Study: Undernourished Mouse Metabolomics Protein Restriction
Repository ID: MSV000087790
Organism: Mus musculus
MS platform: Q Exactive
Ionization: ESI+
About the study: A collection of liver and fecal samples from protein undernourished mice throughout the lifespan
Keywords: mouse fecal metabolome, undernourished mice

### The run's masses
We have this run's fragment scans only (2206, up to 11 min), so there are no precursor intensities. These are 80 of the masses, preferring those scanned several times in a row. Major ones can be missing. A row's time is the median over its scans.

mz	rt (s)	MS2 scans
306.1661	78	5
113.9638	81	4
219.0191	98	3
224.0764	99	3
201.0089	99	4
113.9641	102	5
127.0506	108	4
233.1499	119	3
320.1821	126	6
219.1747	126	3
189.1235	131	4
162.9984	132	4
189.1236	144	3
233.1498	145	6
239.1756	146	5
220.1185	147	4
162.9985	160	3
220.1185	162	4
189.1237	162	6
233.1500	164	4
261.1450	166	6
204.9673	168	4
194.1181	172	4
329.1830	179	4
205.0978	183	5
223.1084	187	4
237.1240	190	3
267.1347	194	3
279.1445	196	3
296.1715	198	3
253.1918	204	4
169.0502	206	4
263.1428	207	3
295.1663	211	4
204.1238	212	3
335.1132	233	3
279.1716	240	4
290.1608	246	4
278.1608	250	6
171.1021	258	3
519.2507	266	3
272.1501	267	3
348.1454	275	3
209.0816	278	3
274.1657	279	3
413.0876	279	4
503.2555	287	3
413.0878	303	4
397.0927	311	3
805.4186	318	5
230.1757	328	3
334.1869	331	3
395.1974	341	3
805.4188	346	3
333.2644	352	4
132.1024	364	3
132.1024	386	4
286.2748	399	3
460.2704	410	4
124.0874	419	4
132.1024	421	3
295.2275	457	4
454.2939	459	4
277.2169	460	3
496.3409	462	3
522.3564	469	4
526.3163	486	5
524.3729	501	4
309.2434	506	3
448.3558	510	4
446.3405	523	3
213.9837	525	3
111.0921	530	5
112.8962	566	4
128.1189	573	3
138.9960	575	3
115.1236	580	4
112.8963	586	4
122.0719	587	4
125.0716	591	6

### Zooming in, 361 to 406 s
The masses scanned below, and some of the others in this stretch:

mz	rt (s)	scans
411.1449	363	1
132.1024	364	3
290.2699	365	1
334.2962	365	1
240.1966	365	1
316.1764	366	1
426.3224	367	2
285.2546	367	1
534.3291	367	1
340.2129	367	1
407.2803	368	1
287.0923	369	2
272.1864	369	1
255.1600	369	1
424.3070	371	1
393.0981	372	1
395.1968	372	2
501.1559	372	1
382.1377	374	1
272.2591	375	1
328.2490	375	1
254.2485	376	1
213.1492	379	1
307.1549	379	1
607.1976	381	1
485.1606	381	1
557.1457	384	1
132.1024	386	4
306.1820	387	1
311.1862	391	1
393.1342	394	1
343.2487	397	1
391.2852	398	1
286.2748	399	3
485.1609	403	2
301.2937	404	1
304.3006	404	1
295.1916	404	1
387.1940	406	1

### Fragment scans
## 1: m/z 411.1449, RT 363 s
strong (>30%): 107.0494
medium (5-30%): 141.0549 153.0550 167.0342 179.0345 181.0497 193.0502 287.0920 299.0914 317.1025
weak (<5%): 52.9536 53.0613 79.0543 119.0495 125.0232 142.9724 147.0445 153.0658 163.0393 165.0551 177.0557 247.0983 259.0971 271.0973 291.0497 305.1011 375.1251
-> Ion C23H23O7+, likely [M+H]+ of C23H22O7; structure open. Estimated probability 0.99. Class: Diarylheptanoids.
Peak formulas, by exact mass: 79.0543 C6H7+ | 107.0494 C7H7O+ | 141.0549 C7H9O3+ | 153.0550 C8H9O3+ | 167.0342 C8H7O4+ | 179.0345 C9H7O4+ | 181.0497 C9H9O4+ | 193.0502 C10H9O4+ | 271.0973 C16H15O4+ | 287.0920 C16H15O5+ | 299.0914 C17H15O5+ | 317.1025 C17H17O6+ loss of C6H6O

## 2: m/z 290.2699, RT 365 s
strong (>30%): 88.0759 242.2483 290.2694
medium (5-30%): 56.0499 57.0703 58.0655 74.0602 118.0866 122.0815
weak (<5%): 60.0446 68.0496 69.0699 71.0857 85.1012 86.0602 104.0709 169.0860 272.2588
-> Ion C16H36NO3+, likely [M+H]+ of C16H35NO3; structure open. Estimated probability 0.89. Class: Organonitrogen compounds.
Possible structures for C16H35NO3 [M+H]+ (probability): N,N-bis(2-hydroxyethyl)dodecan-1-amine oxide, CCCCCCCCCCCC[N+]([O-])(CCO)CCO 0.49 | none of these 0.51
Peak formulas, by exact mass: 56.0499 C3H6N+ | 57.0703 C4H9+ | 58.0655 C3H8N+ | 60.0446 C2H6NO+ | 71.0857 C5H11+ | 74.0602 C3H8NO+ | 88.0759 C4H10NO+ | 118.0866 C5H12NO2+ | 122.0815 C4H12NO3+ | 242.2483 C15H32NO+ loss of CH4O2 | 272.2588 C16H34NO2+ loss of H2O | 290.2694 C16H36NO3+ (precursor)

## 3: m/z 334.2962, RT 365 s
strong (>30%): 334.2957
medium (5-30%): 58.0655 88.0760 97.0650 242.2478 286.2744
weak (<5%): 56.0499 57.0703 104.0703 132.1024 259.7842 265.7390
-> Ion formula C18H40NO4+; adduct and structure open. Estimated probability 0.97.
Peak formulas, by exact mass: 56.0499 C3H6N+ | 57.0703 C4H9+ | 58.0655 C3H8N+ | 88.0760 C4H10NO+ | 97.0650 C6H9O+ | 104.0703 C4H10NO2+ | 132.1024 C6H14NO2+ | 242.2478 C15H32NO+ loss of C3H8O3 | 286.2744 C17H36NO2+ loss of CH4O2 | 334.2957 C18H40NO4+ (precursor)

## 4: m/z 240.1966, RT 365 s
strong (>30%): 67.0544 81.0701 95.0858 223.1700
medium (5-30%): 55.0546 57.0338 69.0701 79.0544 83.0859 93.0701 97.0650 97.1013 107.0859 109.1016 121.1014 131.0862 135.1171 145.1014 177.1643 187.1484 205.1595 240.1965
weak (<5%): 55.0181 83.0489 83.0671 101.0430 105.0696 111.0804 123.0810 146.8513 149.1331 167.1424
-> Ion formula C14H26NO2+; adduct and structure open. Estimated probability 0.99.
Peak formulas, by exact mass: 55.0546 C4H7+ | 57.0338 C3H5O+ | 67.0544 C5H7+ | 69.0701 C5H9+ | 79.0544 C6H7+ | 81.0701 C6H9+ | 83.0489 C5H7O+ | 83.0859 C6H11+ | 93.0701 C7H9+ | 95.0858 C7H11+ | 97.0650 C6H9O+ | 97.1013 C7H13+ | 107.0859 C8H11+ | 109.1016 C8H13+ | 121.1014 C9H13+ | 123.0810 C8H11O+ | 131.0862 C10H11+ | 135.1171 C10H15+ | 145.1014 C11H13+ | 167.1424 C11H19O+ loss of C3H7NO | 177.1643 C13H21+ loss of CH5NO2 | 187.1484 C14H19+ loss of 2 H2O + NH3 | 205.1595 C14H21O+ loss of H2O + NH3 | 223.1700 C14H23O2+ loss of NH3 | 240.1965 C14H26NO2+ (precursor)

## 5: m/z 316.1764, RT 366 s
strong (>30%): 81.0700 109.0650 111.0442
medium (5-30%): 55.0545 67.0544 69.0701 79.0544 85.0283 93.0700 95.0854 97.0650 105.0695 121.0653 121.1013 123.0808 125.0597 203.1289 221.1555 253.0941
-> Ion C15H26NO6+, likely [M+NH4]+ of C15H22O6; structure open. Estimated probability 0.92.
Peak formulas, by exact mass: 55.0545 C4H7+ | 67.0544 C5H7+ | 69.0701 C5H9+ | 79.0544 C6H7+ | 81.0700 C6H9+ | 85.0283 C4H5O2+ | 93.0700 C7H9+ | 95.0854 C7H11+ | 97.0650 C6H9O+ | 105.0695 C8H9+ | 109.0650 C7H9O+ | 111.0442 C6H7O2+ | 121.0653 C8H9O+ | 121.1013 C9H13+ | 123.0808 C8H11O+ | 125.0597 C7H9O2+ | 203.1289 C10H19O4+

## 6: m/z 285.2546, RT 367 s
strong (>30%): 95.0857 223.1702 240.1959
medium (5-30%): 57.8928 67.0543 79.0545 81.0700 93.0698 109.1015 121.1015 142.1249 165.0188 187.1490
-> Formula candidates: C16H33N2O2+, score 0.51. If right, neutral C16H32N2O2, [M+H]+. If C16H33N2O2+: fragments: 240.1959 C14H26NO2+, 121.1015 C9H13+, 109.1015 C8H13+, 95.0857 C7H11+, 93.0698 C7H9+, 81.0700 C6H9+, 79.0545 C6H7+, 67.0543 C5H7+. Losses from the precursor: C2H7N to 240.1959.

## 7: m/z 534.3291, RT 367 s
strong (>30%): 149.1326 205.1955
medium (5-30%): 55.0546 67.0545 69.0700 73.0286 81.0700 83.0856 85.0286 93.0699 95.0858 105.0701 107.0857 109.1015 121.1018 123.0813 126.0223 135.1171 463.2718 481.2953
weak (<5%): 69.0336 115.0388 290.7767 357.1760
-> Ion C26H48NO10+, likely [M+NH4]+ of C26H44O10; structure open. Estimated probability 0.95.
Possible structures for C26H44O10 [M+NH4]+ (probability): CC1CCC(C(C)(C)OC2OC(COC3OCC(O)C(O)C3O)C(O)C(O)C2O)CC2=C1CCC2C 0.10 | none of these 0.90
Peak formulas, by exact mass: 55.0546 C4H7+ | 67.0545 C5H7+ | 69.0700 C5H9+ | 73.0286 C3H5O2+ | 81.0700 C6H9+ | 83.0856 C6H11+ | 85.0286 C4H5O2+ | 93.0699 C7H9+ | 95.0858 C7H11+ | 105.0701 C8H9+ | 107.0857 C8H11+ | 109.1015 C8H13+ | 115.0388 C5H7O3+ | 121.1018 C9H13+ | 123.0813 C8H11O+ | 135.1171 C10H15+ | 149.1326 C11H17+ | 205.1955 C15H25+ | 357.1760 C14H29O10+ | 463.2718 C26H39O7+

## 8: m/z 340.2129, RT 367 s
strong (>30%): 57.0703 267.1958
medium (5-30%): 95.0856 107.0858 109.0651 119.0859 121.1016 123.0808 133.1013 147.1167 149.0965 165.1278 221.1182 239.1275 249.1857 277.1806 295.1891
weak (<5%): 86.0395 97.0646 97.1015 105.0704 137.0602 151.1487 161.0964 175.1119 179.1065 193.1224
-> Ion formula C18H30NO5+; adduct and structure open. Estimated probability 0.99.
Peak formulas, by exact mass: 57.0703 C4H9+ | 95.0856 C7H11+ | 107.0858 C8H11+ | 109.0651 C7H9O+ | 119.0859 C9H11+ | 121.1016 C9H13+ | 123.0808 C8H11O+ | 133.1013 C10H13+ | 147.1167 C11H15+ | 149.0965 C10H13O+ | 165.1278 C11H17O+ | 175.1119 C12H15O+ | 179.1065 C11H15O2+ | 193.1224 C12H17O2+ | 221.1182 C13H17O3+ | 239.1275 C13H19O4+ | 249.1857 C16H25O2+ loss of C2H5NO3 | 267.1958 C16H27O3+ loss of C2H3NO2 | 277.1806 C17H25O3+ loss of CH5NO2

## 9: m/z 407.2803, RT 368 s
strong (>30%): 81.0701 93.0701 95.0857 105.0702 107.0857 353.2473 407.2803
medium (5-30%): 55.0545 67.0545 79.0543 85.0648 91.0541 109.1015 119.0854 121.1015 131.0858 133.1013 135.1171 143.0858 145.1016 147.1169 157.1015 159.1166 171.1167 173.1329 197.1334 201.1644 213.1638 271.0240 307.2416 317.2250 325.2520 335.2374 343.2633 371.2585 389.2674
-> Ion C24H39O5+, likely [M+H]+ of C24H38O5; structure open. Estimated probability 0.96.
Possible structures for C24H38O5 [M+H]+ (probability): CC(CCC(=O)O)C1CCC2C3C(=O)C(O)C4CC(O)CCC4(C)C3CCC12C 0.14 | 3alpha,12beta-Dihydroxy-11-oxo-5beta-cholan-24-oic Acid, CC(CCC(=O)O)C1CCC2C3CCC4CC(O)CCC4(C)C3C(=O)C(O)C12C 0.06 | 7-Ketodeoxycholic acid, CC(CCC(=O)O)C1CCC2C3C(=O)CC4CC(O)CCC4(C)C3CC(O)C12C 0.04 | CC(CCC(=O)O)C1CCC2C3CCC4CC(O)CCC4(C)C3CC(=O)OC12C 0.04 | none of these 0.72
Peak formulas, by exact mass: 55.0545 C4H7+ | 67.0545 C5H7+ | 79.0543 C6H7+ | 81.0701 C6H9+ | 85.0648 C5H9O+ | 91.0541 C7H7+ | 93.0701 C7H9+ | 95.0857 C7H11+ | 105.0702 C8H9+ | 107.0857 C8H11+ | 109.1015 C8H13+ | 119.0854 C9H11+ | 121.1015 C9H13+ | 131.0858 C10H11+ | 133.1013 C10H13+ | 135.1171 C10H15+ | 143.0858 C11H11+ | 145.1016 C11H13+ | 147.1169 C11H15+ | 157.1015 C12H13+ | 159.1166 C12H15+ | 171.1167 C13H15+ | 173.1329 C13H17+ | 197.1334 C15H17+ | 201.1644 C15H21+ | 213.1638 C16H21+ | 307.2416 C23H31+ | 325.2520 C23H33O+ | 335.2374 C24H31O+ | 343.2633 C23H35O2+ loss of CH2O2 + H2O | 353.2473 C24H33O2+ loss of 3 H2O | 371.2585 C24H35O3+ loss of 2 H2O | 389.2674 C24H37O4+ loss of H2O | 407.2803 C24H39O5+ (precursor)

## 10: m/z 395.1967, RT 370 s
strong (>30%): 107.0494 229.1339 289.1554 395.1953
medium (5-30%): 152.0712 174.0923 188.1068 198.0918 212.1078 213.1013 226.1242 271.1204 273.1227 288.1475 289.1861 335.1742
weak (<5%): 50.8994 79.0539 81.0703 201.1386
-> Ion C23H27N2O4+, likely [M+H]+ of C23H26N2O4; structure open. Estimated probability 0.90.
Peak formulas, by exact mass: 79.0539 C6H7+ | 81.0703 C6H9+ | 107.0494 C7H7O+ | 152.0712 C8H10NO2+ | 174.0923 C11H12NO+ | 188.1068 C12H14NO+ | 198.0918 C13H12NO+ | 201.1386 C13H17N2+ | 212.1078 C14H14NO+ | 229.1339 C14H17N2O+ | 273.1227 C15H17N2O3+ | 288.1475 C16H20N2O3+• | 289.1554 C16H21N2O3+ | 395.1953 C23H27N2O4+ (precursor)

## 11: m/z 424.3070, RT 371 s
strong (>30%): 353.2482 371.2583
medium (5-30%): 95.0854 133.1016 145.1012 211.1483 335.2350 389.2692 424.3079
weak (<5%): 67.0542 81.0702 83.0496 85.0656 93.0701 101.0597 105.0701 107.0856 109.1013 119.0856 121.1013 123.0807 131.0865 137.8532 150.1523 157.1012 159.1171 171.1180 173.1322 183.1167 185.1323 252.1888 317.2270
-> Appears at about the same time as scan 9, and the two masses fit one molecule, C24H38O5, as [M+H]+ there and [M+NH4]+ here. C24H38O5, [M+NH4]+: 3-Dehydrocholic acid or an isomer (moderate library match). CC(CCC(=O)O)C1CCC2C3C(O)CC4CC(=O)CCC4(C)C3CC(O)C12C.
Peak formulas, by exact mass: 67.0542 C5H7+ | 81.0702 C6H9+ | 93.0701 C7H9+ | 95.0854 C7H11+ | 105.0701 C8H9+ | 107.0856 C8H11+ | 119.0856 C9H11+ | 121.1013 C9H13+ | 123.0807 C8H11O+ | 131.0865 C10H11+ | 133.1016 C10H13+ | 145.1012 C11H13+ | 157.1012 C12H13+ | 159.1171 C12H15+ | 171.1180 C13H15+ | 173.1322 C13H17+ | 183.1167 C14H15+ | 185.1323 C14H17+ | 211.1483 C16H19+ | 353.2482 C24H33O2+ | 371.2583 C24H35O3+ loss of 2 H2O + NH3 | 424.3079 C24H42NO5+ (precursor)

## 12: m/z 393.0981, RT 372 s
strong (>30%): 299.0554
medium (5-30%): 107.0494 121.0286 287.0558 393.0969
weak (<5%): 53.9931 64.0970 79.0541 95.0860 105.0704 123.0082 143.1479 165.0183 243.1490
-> Ion C22H17O7+, likely [M+H]+ of C22H16O7; structure open. Estimated probability 0.98. Class: Diarylheptanoids.
Peak formulas, by exact mass: 107.0494 C7H7O+ | 121.0286 C7H5O2+ | 165.0183 C8H5O4+ | 287.0558 C15H11O6+ | 299.0554 C16H11O6+ loss of C6H6O | 393.0969 C22H17O7+ (precursor)

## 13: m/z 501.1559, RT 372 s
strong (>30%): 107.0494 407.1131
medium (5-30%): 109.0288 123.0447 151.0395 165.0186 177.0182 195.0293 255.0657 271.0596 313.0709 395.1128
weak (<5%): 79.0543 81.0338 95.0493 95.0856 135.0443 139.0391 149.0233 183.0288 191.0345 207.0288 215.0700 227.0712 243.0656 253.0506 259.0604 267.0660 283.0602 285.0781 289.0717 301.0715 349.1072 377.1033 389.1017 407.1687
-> Ion C29H25O8+, likely [M+H]+ of C29H24O8; structure open. Estimated probability 0.92.
Possible structures for C29H24O8 [M+H]+ (probability): gericudranin D, O=C1c2c(O)c(Cc3ccc(O)cc3)c(O)c(Cc3ccc(O)cc3)c2OC(c2ccc(O)cc2)C1O 0.13 | none of these 0.87
Peak formulas, by exact mass: 79.0543 C6H7+ | 107.0494 C7H7O+ | 109.0288 C6H5O2+ | 123.0447 C7H7O2+ | 139.0391 C7H7O3+ | 151.0395 C8H7O3+ | 165.0186 C8H5O4+ | 177.0182 C9H5O4+ | 191.0345 C10H7O4+ | 195.0293 C9H7O5+ | 255.0657 C15H11O4+ | 271.0596 C15H11O5+ | 301.0715 C16H13O6+ | 313.0709 C17H13O6+ | 395.1128 C22H19O7+ | 407.1131 C23H19O7+ loss of C6H6O

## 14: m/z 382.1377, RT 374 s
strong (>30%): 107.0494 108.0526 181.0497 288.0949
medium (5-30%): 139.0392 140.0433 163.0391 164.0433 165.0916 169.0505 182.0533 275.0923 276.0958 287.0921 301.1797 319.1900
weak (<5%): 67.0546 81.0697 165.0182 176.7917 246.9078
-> Ion C22H21O6+, likely [M+H]+ of C22H20O6; structure open. The selected precursor is its M+1 isotope peak. Estimated probability 0.86.

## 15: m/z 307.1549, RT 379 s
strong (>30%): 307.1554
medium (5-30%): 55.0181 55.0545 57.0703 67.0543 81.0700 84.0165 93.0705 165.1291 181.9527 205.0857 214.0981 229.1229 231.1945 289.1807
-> Ion formula probably C17H23O5+. Estimated probability 0.84.
Peak formulas, by exact mass: 55.0181 C3H3O+ | 55.0545 C4H7+ | 57.0703 C4H9+ | 67.0543 C5H7+ | 81.0700 C6H9+ | 93.0705 C7H9+ | 205.0857 C12H13O3+ | 229.1229 C15H17O2+ loss of C2H6O3 | 307.1554 C17H23O5+ (precursor)

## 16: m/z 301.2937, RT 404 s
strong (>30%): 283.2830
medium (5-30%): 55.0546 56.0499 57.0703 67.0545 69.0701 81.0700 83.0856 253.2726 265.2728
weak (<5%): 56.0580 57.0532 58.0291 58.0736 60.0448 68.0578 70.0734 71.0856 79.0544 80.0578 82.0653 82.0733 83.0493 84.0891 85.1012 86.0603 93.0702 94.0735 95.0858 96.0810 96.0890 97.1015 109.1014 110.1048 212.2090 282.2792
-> Ion formula C18H38NO2+; adduct and structure open. The selected precursor is its M+1 isotope peak.

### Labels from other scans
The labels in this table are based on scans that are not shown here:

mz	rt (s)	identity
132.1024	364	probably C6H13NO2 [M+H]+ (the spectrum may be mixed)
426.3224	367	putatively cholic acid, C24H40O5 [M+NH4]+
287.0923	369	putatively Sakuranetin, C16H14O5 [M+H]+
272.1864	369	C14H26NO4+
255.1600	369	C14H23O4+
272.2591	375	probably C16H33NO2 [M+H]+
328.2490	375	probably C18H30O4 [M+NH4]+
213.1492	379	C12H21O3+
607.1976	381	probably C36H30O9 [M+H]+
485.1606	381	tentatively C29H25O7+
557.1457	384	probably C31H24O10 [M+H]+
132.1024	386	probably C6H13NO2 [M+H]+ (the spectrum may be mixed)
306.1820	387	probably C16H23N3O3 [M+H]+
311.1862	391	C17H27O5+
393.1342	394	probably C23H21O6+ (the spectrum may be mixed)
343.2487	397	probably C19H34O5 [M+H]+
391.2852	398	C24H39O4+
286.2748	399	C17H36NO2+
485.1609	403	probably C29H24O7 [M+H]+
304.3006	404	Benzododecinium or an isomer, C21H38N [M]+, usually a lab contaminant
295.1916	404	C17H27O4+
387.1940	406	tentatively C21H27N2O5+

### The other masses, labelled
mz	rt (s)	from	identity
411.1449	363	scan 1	probably C23H22O7 [M+H]+
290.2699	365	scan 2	probably C16H35NO3 [M+H]+
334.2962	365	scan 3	C18H40NO4+
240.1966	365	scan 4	C14H26NO2+
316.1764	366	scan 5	probably C15H22O6 [M+NH4]+
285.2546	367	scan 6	unassigned
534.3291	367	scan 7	probably C26H44O10 [M+NH4]+
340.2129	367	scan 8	C18H30NO5+
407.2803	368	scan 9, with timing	probably [M+H]+ of the molecule that gives 424.3070 (tentatively 3-Dehydrocholic acid or an isomer)
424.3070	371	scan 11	tentatively 3-Dehydrocholic acid or an isomer, C24H38O5 [M+NH4]+
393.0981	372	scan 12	probably C22H16O7 [M+H]+
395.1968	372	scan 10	probably C23H26N2O4 [M+H]+
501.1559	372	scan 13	probably C29H24O8 [M+H]+
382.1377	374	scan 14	perhaps an isotope peak of C22H21O6+
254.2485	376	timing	probably [M+H-H2O]+ of the molecule that gives 272.2591 (C16H33NO2)
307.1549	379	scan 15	tentatively C17H23O5+
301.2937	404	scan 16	perhaps an isotope peak of C18H38NO2+

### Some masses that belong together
- At 371 s, 2 masses probably come from one molecule, tentatively 3-Dehydrocholic acid or an isomer (C24H38O5): 424.3070 [M+NH4]+ and 407.2803 [M+H]+.
- At 375 s, 2 masses probably come from one molecule, C16H33NO2: 272.2591 [M+H]+ and 254.2485 [M+H-H2O]+.